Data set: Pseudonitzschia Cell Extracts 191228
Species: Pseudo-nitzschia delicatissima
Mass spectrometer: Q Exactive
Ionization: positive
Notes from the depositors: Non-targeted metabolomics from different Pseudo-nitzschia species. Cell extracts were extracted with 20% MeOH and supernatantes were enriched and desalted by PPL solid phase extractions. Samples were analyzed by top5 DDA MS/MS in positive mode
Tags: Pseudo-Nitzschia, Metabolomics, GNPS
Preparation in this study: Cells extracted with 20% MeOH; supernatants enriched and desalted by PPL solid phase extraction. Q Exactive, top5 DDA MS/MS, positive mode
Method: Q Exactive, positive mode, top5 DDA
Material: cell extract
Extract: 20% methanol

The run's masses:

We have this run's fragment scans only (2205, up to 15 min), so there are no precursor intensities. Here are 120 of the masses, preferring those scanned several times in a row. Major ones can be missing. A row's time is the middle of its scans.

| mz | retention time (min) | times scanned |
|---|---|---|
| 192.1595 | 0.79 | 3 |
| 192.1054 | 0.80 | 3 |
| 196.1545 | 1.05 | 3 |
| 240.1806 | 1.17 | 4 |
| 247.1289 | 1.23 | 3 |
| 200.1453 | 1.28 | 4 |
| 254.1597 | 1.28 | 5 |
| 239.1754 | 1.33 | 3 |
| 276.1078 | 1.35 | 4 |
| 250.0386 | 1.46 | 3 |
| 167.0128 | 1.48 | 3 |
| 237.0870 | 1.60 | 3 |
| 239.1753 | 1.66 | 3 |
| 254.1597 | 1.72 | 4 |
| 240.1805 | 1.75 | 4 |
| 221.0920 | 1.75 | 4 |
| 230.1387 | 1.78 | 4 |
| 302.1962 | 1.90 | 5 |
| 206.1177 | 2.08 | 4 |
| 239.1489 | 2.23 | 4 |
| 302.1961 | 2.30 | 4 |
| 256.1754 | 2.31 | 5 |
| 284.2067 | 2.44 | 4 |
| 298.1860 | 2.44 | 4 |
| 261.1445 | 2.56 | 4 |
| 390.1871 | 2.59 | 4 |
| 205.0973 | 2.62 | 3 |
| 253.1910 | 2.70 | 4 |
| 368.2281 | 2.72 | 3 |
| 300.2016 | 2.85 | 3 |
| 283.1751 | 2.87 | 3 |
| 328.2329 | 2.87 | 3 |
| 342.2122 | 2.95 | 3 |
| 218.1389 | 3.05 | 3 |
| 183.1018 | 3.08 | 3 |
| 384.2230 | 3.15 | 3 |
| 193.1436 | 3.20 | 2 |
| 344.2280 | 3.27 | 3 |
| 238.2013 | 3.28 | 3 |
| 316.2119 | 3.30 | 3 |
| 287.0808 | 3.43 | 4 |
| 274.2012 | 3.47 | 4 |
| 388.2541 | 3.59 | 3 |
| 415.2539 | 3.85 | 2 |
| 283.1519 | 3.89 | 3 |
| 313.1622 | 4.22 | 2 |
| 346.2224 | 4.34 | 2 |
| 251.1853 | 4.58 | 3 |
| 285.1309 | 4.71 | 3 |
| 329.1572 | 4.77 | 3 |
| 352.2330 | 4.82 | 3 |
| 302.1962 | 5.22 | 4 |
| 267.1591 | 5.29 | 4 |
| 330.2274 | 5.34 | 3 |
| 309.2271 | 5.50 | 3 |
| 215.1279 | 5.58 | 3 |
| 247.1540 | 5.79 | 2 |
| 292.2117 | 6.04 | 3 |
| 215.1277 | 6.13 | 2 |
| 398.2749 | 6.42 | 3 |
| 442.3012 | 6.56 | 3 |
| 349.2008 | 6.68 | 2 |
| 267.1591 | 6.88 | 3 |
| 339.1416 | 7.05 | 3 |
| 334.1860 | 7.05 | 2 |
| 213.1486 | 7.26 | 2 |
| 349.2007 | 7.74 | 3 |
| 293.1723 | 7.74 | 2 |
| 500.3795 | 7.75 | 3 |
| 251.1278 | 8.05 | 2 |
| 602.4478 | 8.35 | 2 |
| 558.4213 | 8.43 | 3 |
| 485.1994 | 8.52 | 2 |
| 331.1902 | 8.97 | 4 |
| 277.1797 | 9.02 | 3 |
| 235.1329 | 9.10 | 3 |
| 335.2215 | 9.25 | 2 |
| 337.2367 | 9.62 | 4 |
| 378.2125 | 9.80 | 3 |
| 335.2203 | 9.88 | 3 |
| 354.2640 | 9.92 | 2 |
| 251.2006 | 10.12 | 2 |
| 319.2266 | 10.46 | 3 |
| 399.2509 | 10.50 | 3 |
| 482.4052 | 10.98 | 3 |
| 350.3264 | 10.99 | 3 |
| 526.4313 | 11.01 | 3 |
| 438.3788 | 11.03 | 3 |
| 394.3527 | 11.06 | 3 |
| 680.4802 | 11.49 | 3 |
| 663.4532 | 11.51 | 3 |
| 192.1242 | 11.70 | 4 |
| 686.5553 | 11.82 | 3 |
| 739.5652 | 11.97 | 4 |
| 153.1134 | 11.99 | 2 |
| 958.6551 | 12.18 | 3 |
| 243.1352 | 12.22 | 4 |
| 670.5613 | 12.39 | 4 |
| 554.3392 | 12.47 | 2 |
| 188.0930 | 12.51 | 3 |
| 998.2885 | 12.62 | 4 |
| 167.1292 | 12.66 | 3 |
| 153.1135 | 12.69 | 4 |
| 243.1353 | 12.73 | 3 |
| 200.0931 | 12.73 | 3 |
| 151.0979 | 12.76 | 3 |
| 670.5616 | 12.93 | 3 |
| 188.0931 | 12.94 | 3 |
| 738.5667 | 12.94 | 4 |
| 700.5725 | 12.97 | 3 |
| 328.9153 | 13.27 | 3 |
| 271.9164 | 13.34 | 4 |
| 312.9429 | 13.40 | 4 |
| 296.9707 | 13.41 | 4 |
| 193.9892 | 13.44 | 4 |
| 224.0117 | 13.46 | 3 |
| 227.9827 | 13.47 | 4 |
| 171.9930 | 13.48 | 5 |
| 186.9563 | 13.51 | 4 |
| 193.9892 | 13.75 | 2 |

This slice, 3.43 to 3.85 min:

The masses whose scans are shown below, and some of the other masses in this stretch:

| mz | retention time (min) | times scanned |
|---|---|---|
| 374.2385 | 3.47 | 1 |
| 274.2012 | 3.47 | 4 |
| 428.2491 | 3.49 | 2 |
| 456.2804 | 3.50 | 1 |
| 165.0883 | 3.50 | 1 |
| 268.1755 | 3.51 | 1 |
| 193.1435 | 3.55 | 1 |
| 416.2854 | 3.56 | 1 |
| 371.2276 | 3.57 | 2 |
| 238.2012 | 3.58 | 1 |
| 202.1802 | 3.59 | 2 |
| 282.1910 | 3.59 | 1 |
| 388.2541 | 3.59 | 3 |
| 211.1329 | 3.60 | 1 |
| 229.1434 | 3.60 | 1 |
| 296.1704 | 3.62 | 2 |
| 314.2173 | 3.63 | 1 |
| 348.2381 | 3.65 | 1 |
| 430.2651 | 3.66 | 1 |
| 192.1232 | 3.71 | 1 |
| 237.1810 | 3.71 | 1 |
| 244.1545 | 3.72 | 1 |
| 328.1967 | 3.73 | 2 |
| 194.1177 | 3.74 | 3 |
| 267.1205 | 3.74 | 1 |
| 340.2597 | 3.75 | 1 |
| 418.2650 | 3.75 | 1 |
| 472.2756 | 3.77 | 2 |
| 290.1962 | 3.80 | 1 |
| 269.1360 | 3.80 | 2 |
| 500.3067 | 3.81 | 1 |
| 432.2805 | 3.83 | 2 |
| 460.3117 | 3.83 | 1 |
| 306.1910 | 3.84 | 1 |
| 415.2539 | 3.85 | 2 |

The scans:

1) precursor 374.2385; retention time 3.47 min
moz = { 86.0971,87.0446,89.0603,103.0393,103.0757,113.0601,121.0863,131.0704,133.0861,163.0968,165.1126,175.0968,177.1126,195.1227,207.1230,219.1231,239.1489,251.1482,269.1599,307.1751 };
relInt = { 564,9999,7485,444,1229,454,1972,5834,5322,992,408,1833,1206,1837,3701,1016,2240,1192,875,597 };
Ion C15H36NO9+, likely [M+NH4]+ of C15H32O9; structure open. Class: Organooxygen compounds.
Possible structures for C15H32O9 [M+NH4]+ (probability): OCCOCCOCCOCCOCCOCCOCC(O)CO: 0.16; none of these: 0.84
Peak formulas, by exact mass: 307.1751 C14H27O7+; 269.1599 C11H25O7+; 239.1489 C10H23O6+; 195.1227 C8H19O5+; 177.1126 C8H17O4+; 175.0968 C8H15O4+; 165.1126 C7H17O4+; 163.0968 C7H15O4+; 133.0861 C6H13O3+; 131.0704 C6H11O3+; 121.0863 C5H13O3+; 113.0601 C6H9O2+; 103.0757 C5H11O2+; 103.0393 C4H7O3+; 89.0603 C4H9O2+; 87.0446 C4H7O2+

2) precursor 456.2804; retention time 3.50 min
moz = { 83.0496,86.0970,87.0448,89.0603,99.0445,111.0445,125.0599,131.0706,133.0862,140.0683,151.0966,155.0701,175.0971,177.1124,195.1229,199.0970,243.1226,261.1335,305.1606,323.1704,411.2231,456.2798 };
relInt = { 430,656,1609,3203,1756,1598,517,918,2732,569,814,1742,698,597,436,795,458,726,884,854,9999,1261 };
Ion formula probably C20H42NO10+. This ion alone may not settle the call.
Peak formulas, by exact mass: 456.2798 C20H42NO10+ (precursor); 411.2231 C18H35O10+; 323.1704 C14H27O8+; 243.1226 C12H19O5+; 199.0970 C10H15O4+; 195.1229 C8H19O5+; 177.1124 C8H17O4+; 175.0971 C8H15O4+; 155.0701 C8H11O3+; 151.0966 C6H15O4+; 133.0862 C6H13O3+; 131.0706 C6H11O3+; 125.0599 C7H9O2+; 111.0445 C6H7O2+; 99.0445 C5H7O2+; 89.0603 C4H9O2+; 87.0448 C4H7O2+; 86.0970 C5H12N+; 83.0496 C5H7O+

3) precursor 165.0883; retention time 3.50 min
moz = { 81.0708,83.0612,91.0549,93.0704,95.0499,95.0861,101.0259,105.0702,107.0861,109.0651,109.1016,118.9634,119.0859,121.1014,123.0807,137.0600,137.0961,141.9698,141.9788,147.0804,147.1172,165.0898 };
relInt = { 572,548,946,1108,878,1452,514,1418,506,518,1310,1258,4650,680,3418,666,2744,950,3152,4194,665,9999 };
Small ions: 123.0807 C8H11O+, 109.1016 C8H13+, 109.0651 C7H9O+, 95.0861 C7H11+, 93.0704 C7H9+, 91.0549 C7H7+.

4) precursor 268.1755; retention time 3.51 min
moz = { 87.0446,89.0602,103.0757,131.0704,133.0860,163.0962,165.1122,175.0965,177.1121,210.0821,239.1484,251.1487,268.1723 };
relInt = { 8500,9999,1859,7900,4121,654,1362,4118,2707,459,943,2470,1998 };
Composition C11H26NO6+; not identified further.
Peak formulas, by exact mass: 251.1487 C11H23O6+; 177.1121 C8H17O4+; 175.0965 C8H15O4+; 165.1122 C7H17O4+; 163.0962 C7H15O4+; 133.0860 C6H13O3+; 131.0704 C6H11O3+; 103.0757 C5H11O2+; 89.0602 C4H9O2+; 87.0446 C4H7O2+

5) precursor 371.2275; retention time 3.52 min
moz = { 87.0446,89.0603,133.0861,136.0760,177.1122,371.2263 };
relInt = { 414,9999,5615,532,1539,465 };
[M+H]+ of C16H34O9: Octaethylene glycol, OCCOCCOCCOCCOCCOCCOCCOCCO.
Possible structures for C16H34O9 [M+H]+ (probability): Octaethylene glycol, OCCOCCOCCOCCOCCOCCOCCOCCO: 0.92; none of these: 0.08
Peak formulas, by exact mass: 371.2263 C16H35O9+ (precursor); 177.1122 C8H17O4+; 133.0861 C6H13O3+; 89.0603 C4H9O2+; 87.0446 C4H7O2+

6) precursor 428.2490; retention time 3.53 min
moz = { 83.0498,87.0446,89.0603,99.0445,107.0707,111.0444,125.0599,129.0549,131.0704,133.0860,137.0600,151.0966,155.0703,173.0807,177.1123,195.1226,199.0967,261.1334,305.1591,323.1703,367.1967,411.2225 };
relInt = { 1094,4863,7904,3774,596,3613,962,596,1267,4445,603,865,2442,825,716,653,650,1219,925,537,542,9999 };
Ion C18H38NO10+, likely [M+NH4]+ of C18H34O10; structure open.
Peak formulas, by exact mass: 411.2225 C18H35O10+; 367.1967 C16H31O9+; 323.1703 C14H27O8+; 199.0967 C10H15O4+; 195.1226 C8H19O5+; 177.1123 C8H17O4+; 173.0807 C8H13O4+; 155.0703 C8H11O3+; 151.0966 C6H15O4+; 137.0600 C8H9O2+; 133.0860 C6H13O3+; 131.0704 C6H11O3+; 129.0549 C6H9O3+; 125.0599 C7H9O2+; 111.0444 C6H7O2+; 107.0707 C4H11O3+; 99.0445 C5H7O2+; 89.0603 C4H9O2+; 87.0446 C4H7O2+; 83.0498 C5H7O+

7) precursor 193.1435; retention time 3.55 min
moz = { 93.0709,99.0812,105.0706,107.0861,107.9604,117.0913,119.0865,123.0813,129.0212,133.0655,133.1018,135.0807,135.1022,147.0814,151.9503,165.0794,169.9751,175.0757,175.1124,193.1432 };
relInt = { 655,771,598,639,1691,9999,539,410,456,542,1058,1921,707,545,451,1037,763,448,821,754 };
Ion C9H21O4+, likely [M+H]+ of C9H20O4; structure open.
Peak formulas, by exact mass: 193.1432 C9H21O4+ (precursor); 135.1022 C6H15O3+; 123.0813 C8H11O+; 117.0913 C6H13O2+; 107.0861 C8H11+; 105.0706 C8H9+; 99.0812 C6H11O+; 93.0709 C7H9+

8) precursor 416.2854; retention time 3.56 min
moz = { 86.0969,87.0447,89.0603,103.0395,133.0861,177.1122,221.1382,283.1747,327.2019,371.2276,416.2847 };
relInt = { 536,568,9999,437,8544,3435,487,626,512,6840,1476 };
Ion C18H42NO9+, likely [M+NH4]+ of C18H38O9; structure open. Class: Organooxygen compounds.
Possible structures for C18H38O9 [M+NH4]+ (probability): 3,6,9,12,15,18,21,24-octaoxahexacosan-1-ol, CCOCCOCCOCCOCCOCCOCCOCCOCCO: 0.41; none of these: 0.59
Peak formulas, by exact mass: 416.2847 C18H42NO9+ (precursor); 371.2276 C16H35O9+; 327.2019 C14H31O8+; 221.1382 C10H21O5+; 177.1122 C8H17O4+; 133.0861 C6H13O3+; 103.0395 C4H7O3+; 89.0603 C4H9O2+; 87.0447 C4H7O2+

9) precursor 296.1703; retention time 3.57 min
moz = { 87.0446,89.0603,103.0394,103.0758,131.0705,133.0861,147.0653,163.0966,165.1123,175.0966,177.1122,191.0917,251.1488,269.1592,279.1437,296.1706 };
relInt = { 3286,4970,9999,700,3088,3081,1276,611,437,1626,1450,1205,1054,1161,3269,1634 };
Tentatively 1,4,7,10,13,16-hexaoxacyclooctadecan-2-one, O=C1COCCOCCOCCOCCOCCO1 (C12H22O7, [M+NH4]+).
Possible structures for C12H22O7 [M+NH4]+ (probability): 1,4,7,10,13,16-hexaoxacyclooctadecan-2-one, O=C1COCCOCCOCCOCCOCCO1: 0.66; none of these: 0.34
Peak formulas, by exact mass: 296.1706 C12H26NO7+ (precursor); 279.1437 C12H23O7+; 269.1592 C11H25O7+; 251.1488 C11H23O6+; 191.0917 C8H15O5+; 177.1122 C8H17O4+; 175.0966 C8H15O4+; 165.1123 C7H17O4+; 163.0966 C7H15O4+; 147.0653 C6H11O4+; 133.0861 C6H13O3+; 131.0705 C6H11O3+; 103.0758 C5H11O2+; 103.0394 C4H7O3+; 89.0603 C4H9O2+; 87.0446 C4H7O2+

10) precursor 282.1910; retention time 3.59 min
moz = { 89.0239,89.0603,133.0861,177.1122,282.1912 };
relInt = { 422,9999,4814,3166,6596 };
Likely 18-Crown-6, C1COCCOCCOCCOCCOCCO1 (C12H24O6, [M+NH4]+). Class: Organooxygen compounds.
Possible structures for C12H24O6 [M+NH4]+ (probability): 18-Crown-6, C1COCCOCCOCCOCCOCCO1: 0.79; none of these: 0.21
Peak formulas, by exact mass: 282.1912 C12H28NO6+ (precursor); 177.1122 C8H17O4+; 133.0861 C6H13O3+; 89.0603 C4H9O2+; 89.0239 C3H5O3+

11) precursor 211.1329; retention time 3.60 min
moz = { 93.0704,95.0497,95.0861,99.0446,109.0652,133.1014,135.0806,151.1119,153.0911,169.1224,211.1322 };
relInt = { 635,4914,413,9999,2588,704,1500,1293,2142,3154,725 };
Composition C12H19O3+; not identified further.
Peak formulas, by exact mass: 211.1322 C12H19O3+ (precursor); 169.1224 C10H17O2+; 153.0911 C9H13O2+; 151.1119 C10H15O+; 135.0806 C9H11O+; 133.1014 C10H13+; 109.0652 C7H9O+; 99.0446 C5H7O2+; 95.0861 C7H11+; 95.0497 C6H7O+; 93.0704 C7H9+

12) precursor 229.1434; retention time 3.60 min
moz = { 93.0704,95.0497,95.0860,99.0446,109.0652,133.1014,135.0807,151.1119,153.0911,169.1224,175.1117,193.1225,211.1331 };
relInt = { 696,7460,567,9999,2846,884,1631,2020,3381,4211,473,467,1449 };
Ion C12H21O4+, likely [M+H]+ of C12H20O4; structure open.
Peak formulas, by exact mass: 211.1331 C12H19O3+; 193.1225 C12H17O2+; 175.1117 C12H15O+; 169.1224 C10H17O2+; 153.0911 C9H13O2+; 151.1119 C10H15O+; 135.0807 C9H11O+; 133.1014 C10H13+; 109.0652 C7H9O+; 99.0446 C5H7O2+; 95.0860 C7H11+; 95.0497 C6H7O+; 93.0704 C7H9+

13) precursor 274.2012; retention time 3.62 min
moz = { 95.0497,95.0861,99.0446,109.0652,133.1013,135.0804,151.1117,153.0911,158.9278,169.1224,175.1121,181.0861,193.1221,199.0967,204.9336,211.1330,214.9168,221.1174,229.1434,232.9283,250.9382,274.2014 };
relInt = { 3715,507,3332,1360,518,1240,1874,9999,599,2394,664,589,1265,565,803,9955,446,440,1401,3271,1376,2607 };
Ion formula probably C14H28NO4+. The call may need more than this one scan.
Peak formulas, by exact mass: 274.2014 C14H28NO4+ (precursor); 229.1434 C12H21O4+; 211.1330 C12H19O3+; 193.1221 C12H17O2+; 175.1121 C12H15O+; 169.1224 C10H17O2+; 135.0804 C9H11O+; 133.1013 C10H13+; 109.0652 C7H9O+; 99.0446 C5H7O2+; 95.0861 C7H11+; 95.0497 C6H7O+

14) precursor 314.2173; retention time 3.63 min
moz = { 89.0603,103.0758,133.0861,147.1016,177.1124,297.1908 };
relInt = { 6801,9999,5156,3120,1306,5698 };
Likely hexaethylene glycol monomethyl ether, COCCOCCOCCOCCOCCOCCO (C13H28O7, [M+NH4]+).
Possible structures for C13H28O7 [M+NH4]+ (probability): hexaethylene glycol monomethyl ether, COCCOCCOCCOCCOCCOCCO: 0.80; none of these: 0.20
Peak formulas, by exact mass: 297.1908 C13H29O7+; 147.1016 C7H15O3+; 133.0861 C6H13O3+; 103.0758 C5H11O2+; 89.0603 C4H9O2+

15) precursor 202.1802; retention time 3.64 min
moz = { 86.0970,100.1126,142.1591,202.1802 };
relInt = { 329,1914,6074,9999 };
Ion C11H24NO2+, likely [M+H]+ of C11H23NO2; structure open. Class: Carboxylic acids and derivatives.
Peak formulas, by exact mass: 202.1802 C11H24NO2+ (precursor); 142.1591 C9H20N+; 100.1126 C6H14N+; 86.0970 C5H12N+

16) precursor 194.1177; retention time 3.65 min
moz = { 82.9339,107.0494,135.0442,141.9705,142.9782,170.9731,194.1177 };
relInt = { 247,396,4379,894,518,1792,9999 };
Composition C11H16NO2+; not identified further. A better scan would help confirm this.
Peak formulas, by exact mass: 194.1177 C11H16NO2+ (precursor); 135.0442 C8H7O2+; 107.0494 C7H7O+

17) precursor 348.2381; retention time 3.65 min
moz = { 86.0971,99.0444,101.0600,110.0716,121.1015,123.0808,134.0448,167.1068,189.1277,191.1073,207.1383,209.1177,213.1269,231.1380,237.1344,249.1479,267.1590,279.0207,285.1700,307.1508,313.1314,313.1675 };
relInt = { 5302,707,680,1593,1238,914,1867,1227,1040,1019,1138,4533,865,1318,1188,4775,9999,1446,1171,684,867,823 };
Ion formula probably C17H34NO6+.
Peak formulas, by exact mass: 285.1700 C15H25O5+; 267.1590 C15H23O4+; 237.1344 C10H21O6+; 231.1380 C15H19O2+; 191.1073 C12H15O2+; 189.1277 C13H17O+; 167.1068 C10H15O2+; 123.0808 C8H11O+; 121.1015 C9H13+; 101.0600 C5H9O2+; 99.0444 C5H7O2+

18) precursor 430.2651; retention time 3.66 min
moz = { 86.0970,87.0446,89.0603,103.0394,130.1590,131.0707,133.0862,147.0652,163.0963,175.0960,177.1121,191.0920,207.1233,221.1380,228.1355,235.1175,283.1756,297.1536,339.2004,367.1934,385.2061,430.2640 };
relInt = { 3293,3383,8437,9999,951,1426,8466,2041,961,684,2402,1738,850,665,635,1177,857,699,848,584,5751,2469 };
Composition C18H40NO10+; not identified further.
Peak formulas, by exact mass: 430.2640 C18H40NO10+ (precursor); 283.1756 C12H27O7+; 235.1175 C10H19O6+; 221.1380 C10H21O5+; 207.1233 C9H19O5+; 191.0920 C8H15O5+; 177.1121 C8H17O4+; 175.0960 C8H15O4+; 163.0963 C7H15O4+; 147.0652 C6H11O4+; 133.0862 C6H13O3+; 131.0707 C6H11O3+; 103.0394 C4H7O3+; 89.0603 C4H9O2+; 87.0446 C4H7O2+

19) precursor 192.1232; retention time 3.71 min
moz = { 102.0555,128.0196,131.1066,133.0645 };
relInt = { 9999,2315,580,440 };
Ion C8H18NO4+, likely [M+H]+ of C8H17NO4; structure open. Class: Carboxylic acids and derivatives.
Peak formulas, by exact mass: 131.1066 C7H15O2+; 102.0555 C4H8NO2+

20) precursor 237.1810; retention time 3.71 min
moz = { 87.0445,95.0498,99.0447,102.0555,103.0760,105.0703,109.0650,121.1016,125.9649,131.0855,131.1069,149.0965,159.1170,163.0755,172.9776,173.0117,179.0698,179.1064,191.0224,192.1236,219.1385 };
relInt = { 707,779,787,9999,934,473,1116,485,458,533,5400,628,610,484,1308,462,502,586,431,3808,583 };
Ion C10H25N2O4+, likely [M+NH4]+ of C10H21NO4; structure open.
Peak formulas, by exact mass: 192.1236 C8H18NO4+; 131.1069 C7H15O2+; 121.1016 C9H13+; 109.0650 C7H9O+; 105.0703 C8H9+; 103.0760 C5H11O2+; 102.0555 C4H8NO2+; 99.0447 C5H7O2+; 95.0498 C6H7O+; 87.0445 C4H7O2+

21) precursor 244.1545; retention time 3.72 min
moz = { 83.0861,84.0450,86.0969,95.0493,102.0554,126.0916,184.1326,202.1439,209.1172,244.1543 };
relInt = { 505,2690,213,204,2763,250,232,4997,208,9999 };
Composition C12H22NO4+; not identified further.
Peak formulas, by exact mass: 244.1543 C12H22NO4+ (precursor); 209.1172 C12H17O3+; 202.1439 C10H20NO3+; 126.0916 C7H12NO+; 102.0554 C4H8NO2+; 95.0493 C6H7O+; 86.0969 C5H12N+; 84.0450 C4H6NO+; 83.0861 C6H11+

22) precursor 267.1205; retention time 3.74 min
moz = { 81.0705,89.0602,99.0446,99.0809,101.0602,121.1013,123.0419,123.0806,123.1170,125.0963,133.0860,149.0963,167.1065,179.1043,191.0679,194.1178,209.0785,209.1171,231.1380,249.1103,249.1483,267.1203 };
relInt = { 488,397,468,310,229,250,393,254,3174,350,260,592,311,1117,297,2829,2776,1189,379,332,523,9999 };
Ion formula probably C12H20NaO5+.
Peak formulas, by exact mass: 267.1203 C12H20NaO5+ (precursor); 249.1103 C12H18NaO4+; 209.1171 C12H17O3+; 209.0785 C9H14NaO4+; 191.0679 C9H12NaO3+; 179.1043 C9H16NaO2+; 167.1065 C10H15O2+; 149.0963 C10H13O+; 133.0860 C6H13O3+; 125.0963 C8H13O+; 123.1170 C9H15+; 123.0806 C8H11O+; 123.0419 C5H8NaO2+; 121.1013 C9H13+; 101.0602 C5H9O2+; 99.0809 C6H11O+; 99.0446 C5H7O2+; 89.0602 C4H9O2+; 81.0705 C6H9+

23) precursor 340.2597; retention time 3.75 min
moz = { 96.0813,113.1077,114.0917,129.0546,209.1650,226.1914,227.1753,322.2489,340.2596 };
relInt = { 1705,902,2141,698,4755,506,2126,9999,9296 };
Likely O=C1CCCCCNC(=O)CCCCCNC(=O)CCCCCN1 (C18H33N3O3, [M+H]+). Class: Lactams.
Possible structures for C18H33N3O3 [M+H]+ (probability): O=C1CCCCCNC(=O)CCCCCNC(=O)CCCCCN1: 0.74; none of these: 0.26
Peak formulas, by exact mass: 340.2596 C18H34N3O3+ (precursor); 322.2489 C18H32N3O2+; 227.1753 C12H23N2O2+; 226.1914 C12H24N3O+; 209.1650 C12H21N2O+; 129.0546 C6H9O3+; 114.0917 C6H12NO+; 113.1077 C6H13N2+; 96.0813 C6H10N+

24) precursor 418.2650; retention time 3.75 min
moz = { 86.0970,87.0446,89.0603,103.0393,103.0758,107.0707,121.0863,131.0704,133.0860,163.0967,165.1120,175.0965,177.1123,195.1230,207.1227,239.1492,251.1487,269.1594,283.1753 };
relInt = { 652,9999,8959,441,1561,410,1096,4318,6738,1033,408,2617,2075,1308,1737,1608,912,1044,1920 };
Ion C17H40NO10+, likely [M+NH4]+ of C17H36O10; structure open.
Peak formulas, by exact mass: 283.1753 C12H27O7+; 269.1594 C11H25O7+; 239.1492 C10H23O6+; 207.1227 C9H19O5+; 195.1230 C8H19O5+; 177.1123 C8H17O4+; 175.0965 C8H15O4+; 165.1120 C7H17O4+; 163.0967 C7H15O4+; 133.0860 C6H13O3+; 131.0704 C6H11O3+; 121.0863 C5H13O3+; 107.0707 C4H11O3+; 103.0758 C5H11O2+; 103.0393 C4H7O3+; 89.0603 C4H9O2+; 87.0446 C4H7O2+

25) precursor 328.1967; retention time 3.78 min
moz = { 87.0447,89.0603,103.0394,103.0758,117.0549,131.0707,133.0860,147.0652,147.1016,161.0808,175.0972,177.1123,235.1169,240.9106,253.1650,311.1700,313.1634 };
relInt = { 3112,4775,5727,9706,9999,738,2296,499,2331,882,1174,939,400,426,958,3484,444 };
Tentatively COC(=O)COCCOCCOCCOCCOCCO (C13H26O8, [M+NH4]+).
Possible structures for C13H26O8 [M+NH4]+ (probability): COC(=O)COCCOCCOCCOCCOCCO: 0.68; none of these: 0.32
Peak formulas, by exact mass: 311.1700 C13H27O8+; 253.1650 C11H25O6+; 177.1123 C8H17O4+; 175.0972 C8H15O4+; 161.0808 C7H13O4+; 147.1016 C7H15O3+; 147.0652 C6H11O4+; 133.0860 C6H13O3+; 131.0707 C6H11O3+; 117.0549 C5H9O3+; 103.0758 C5H11O2+; 103.0394 C4H7O3+; 89.0603 C4H9O2+; 87.0447 C4H7O2+

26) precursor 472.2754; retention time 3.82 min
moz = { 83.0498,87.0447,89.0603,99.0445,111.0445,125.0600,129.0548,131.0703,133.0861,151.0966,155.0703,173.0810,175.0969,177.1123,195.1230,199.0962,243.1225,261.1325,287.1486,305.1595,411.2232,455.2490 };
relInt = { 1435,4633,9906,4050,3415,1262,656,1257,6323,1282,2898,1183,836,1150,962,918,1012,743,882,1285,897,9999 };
Ion C20H42NO11+, likely [M+NH4]+ of C20H38O11; structure open.
Possible structures for C20H38O11 [M+NH4]+ (probability): OCCOCCOCCOCCOC1COC2C(OCCOCCOCCO)COC12 (in silico): 0.12; OCCOCCOCCOCCOC=COC=COCCOCCOCCOCCO (in silico): 0.03; none of these: 0.85
Peak formulas, by exact mass: 455.2490 C20H39O11+; 411.2232 C18H35O10+; 243.1225 C12H19O5+; 199.0962 C10H15O4+; 195.1230 C8H19O5+; 177.1123 C8H17O4+; 175.0969 C8H15O4+; 173.0810 C8H13O4+; 155.0703 C8H11O3+; 151.0966 C6H15O4+; 133.0861 C6H13O3+; 131.0703 C6H11O3+; 129.0548 C6H9O3+; 125.0600 C7H9O2+; 111.0445 C6H7O2+; 99.0445 C5H7O2+; 89.0603 C4H9O2+; 87.0447 C4H7O2+; 83.0498 C5H7O+

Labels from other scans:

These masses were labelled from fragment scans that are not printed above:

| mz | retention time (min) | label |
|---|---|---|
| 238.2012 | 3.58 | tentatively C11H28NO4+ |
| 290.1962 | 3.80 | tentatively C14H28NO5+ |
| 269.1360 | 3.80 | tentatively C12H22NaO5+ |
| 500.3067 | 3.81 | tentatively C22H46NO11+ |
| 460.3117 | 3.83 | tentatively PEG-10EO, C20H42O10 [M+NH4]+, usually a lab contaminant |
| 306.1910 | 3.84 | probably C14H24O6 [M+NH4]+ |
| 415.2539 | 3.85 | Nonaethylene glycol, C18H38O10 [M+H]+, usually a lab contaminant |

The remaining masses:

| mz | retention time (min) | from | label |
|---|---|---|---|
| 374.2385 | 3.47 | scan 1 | probably C15H32O9 [M+NH4]+ |
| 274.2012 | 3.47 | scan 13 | tentatively C14H28NO4+ |
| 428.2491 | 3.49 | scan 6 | probably C18H34O10 [M+NH4]+, in a PEG-type series, so probably a contaminant |
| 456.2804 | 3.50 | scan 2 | tentatively C20H42NO10+ |
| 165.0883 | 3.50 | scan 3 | not assigned |
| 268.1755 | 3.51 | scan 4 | C11H26NO6+ |
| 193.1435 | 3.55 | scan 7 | probably C9H20O4 [M+H]+ |
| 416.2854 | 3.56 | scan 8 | probably C18H38O9 [M+NH4]+, in a PEG-type series, so probably a contaminant |
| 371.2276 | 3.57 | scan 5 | Octaethylene glycol, C16H34O9 [M+H]+, usually a lab contaminant |
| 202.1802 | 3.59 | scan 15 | probably C11H23NO2 [M+H]+ |
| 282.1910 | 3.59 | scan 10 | likely 18-Crown-6, C12H24O6 [M+NH4]+, usually a lab contaminant |
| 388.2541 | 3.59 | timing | probably [M+NH4]+ of the molecule that gives 371.2276 (Octaethylene glycol), usually a lab contaminant |
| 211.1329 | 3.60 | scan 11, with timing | probably [M+H-H2O]+ of the molecule that gives 229.1434 (C12H20O4) |
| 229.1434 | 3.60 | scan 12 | probably C12H20O4 [M+H]+ |
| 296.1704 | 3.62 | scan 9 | tentatively 1,4,7,10,13,16-hexaoxacyclooctadecan-2-one, C12H22O7 [M+NH4]+, usually a lab contaminant |
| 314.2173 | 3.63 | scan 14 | likely hexaethylene glycol monomethyl ether, C13H28O7 [M+NH4]+, usually a lab contaminant |
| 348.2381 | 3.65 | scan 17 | tentatively C17H34NO6+ |
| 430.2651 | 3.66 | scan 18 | C18H40NO10+, in a PEG-type series, so probably a contaminant |
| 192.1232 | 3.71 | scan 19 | probably C8H17NO4 [M+H]+ |
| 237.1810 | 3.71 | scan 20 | probably C10H21NO4 [M+NH4]+ |
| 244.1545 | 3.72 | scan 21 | C12H22NO4+ |
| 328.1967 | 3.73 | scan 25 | tentatively COC(=O)COCCOCCOCCOCCOCCO, C13H26O8 [M+NH4]+, usually a lab contaminant |
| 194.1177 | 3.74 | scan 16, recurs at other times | probably C11H16NO2+ (perhaps background, or a peak's tail) |
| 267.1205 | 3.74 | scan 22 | tentatively C12H20NaO5+ |
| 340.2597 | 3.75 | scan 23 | likely O=C1CCCCCNC(=O)CCCCCNC(=O)CCCCCN1, C18H33N3O3 [M+H]+, usually a lab contaminant |
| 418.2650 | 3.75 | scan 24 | probably C17H36O10 [M+NH4]+ |
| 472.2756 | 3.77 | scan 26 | probably C20H38O11 [M+NH4]+, in a PEG-type series, so probably a contaminant |
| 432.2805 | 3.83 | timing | probably [M+NH4]+ of the molecule that gives 415.2539 (Nonaethylene glycol), usually a lab contaminant |

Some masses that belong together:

- At 3.57 min, 2 masses probably come from one molecule, Octaethylene glycol (C16H34O9), usually a lab contaminant: 371.2276 [M+H]+ and 388.2541 [M+NH4]+.
- At 3.60 min, 2 masses probably come from one molecule, C12H20O4: 229.1434 [M+H]+ and 211.1329 [M+H-H2O]+.
- At 3.85 min, 2 masses probably come from one molecule, Nonaethylene glycol (C18H38O10), usually a lab contaminant: 415.2539 [M+H]+ and 432.2805 [M+NH4]+.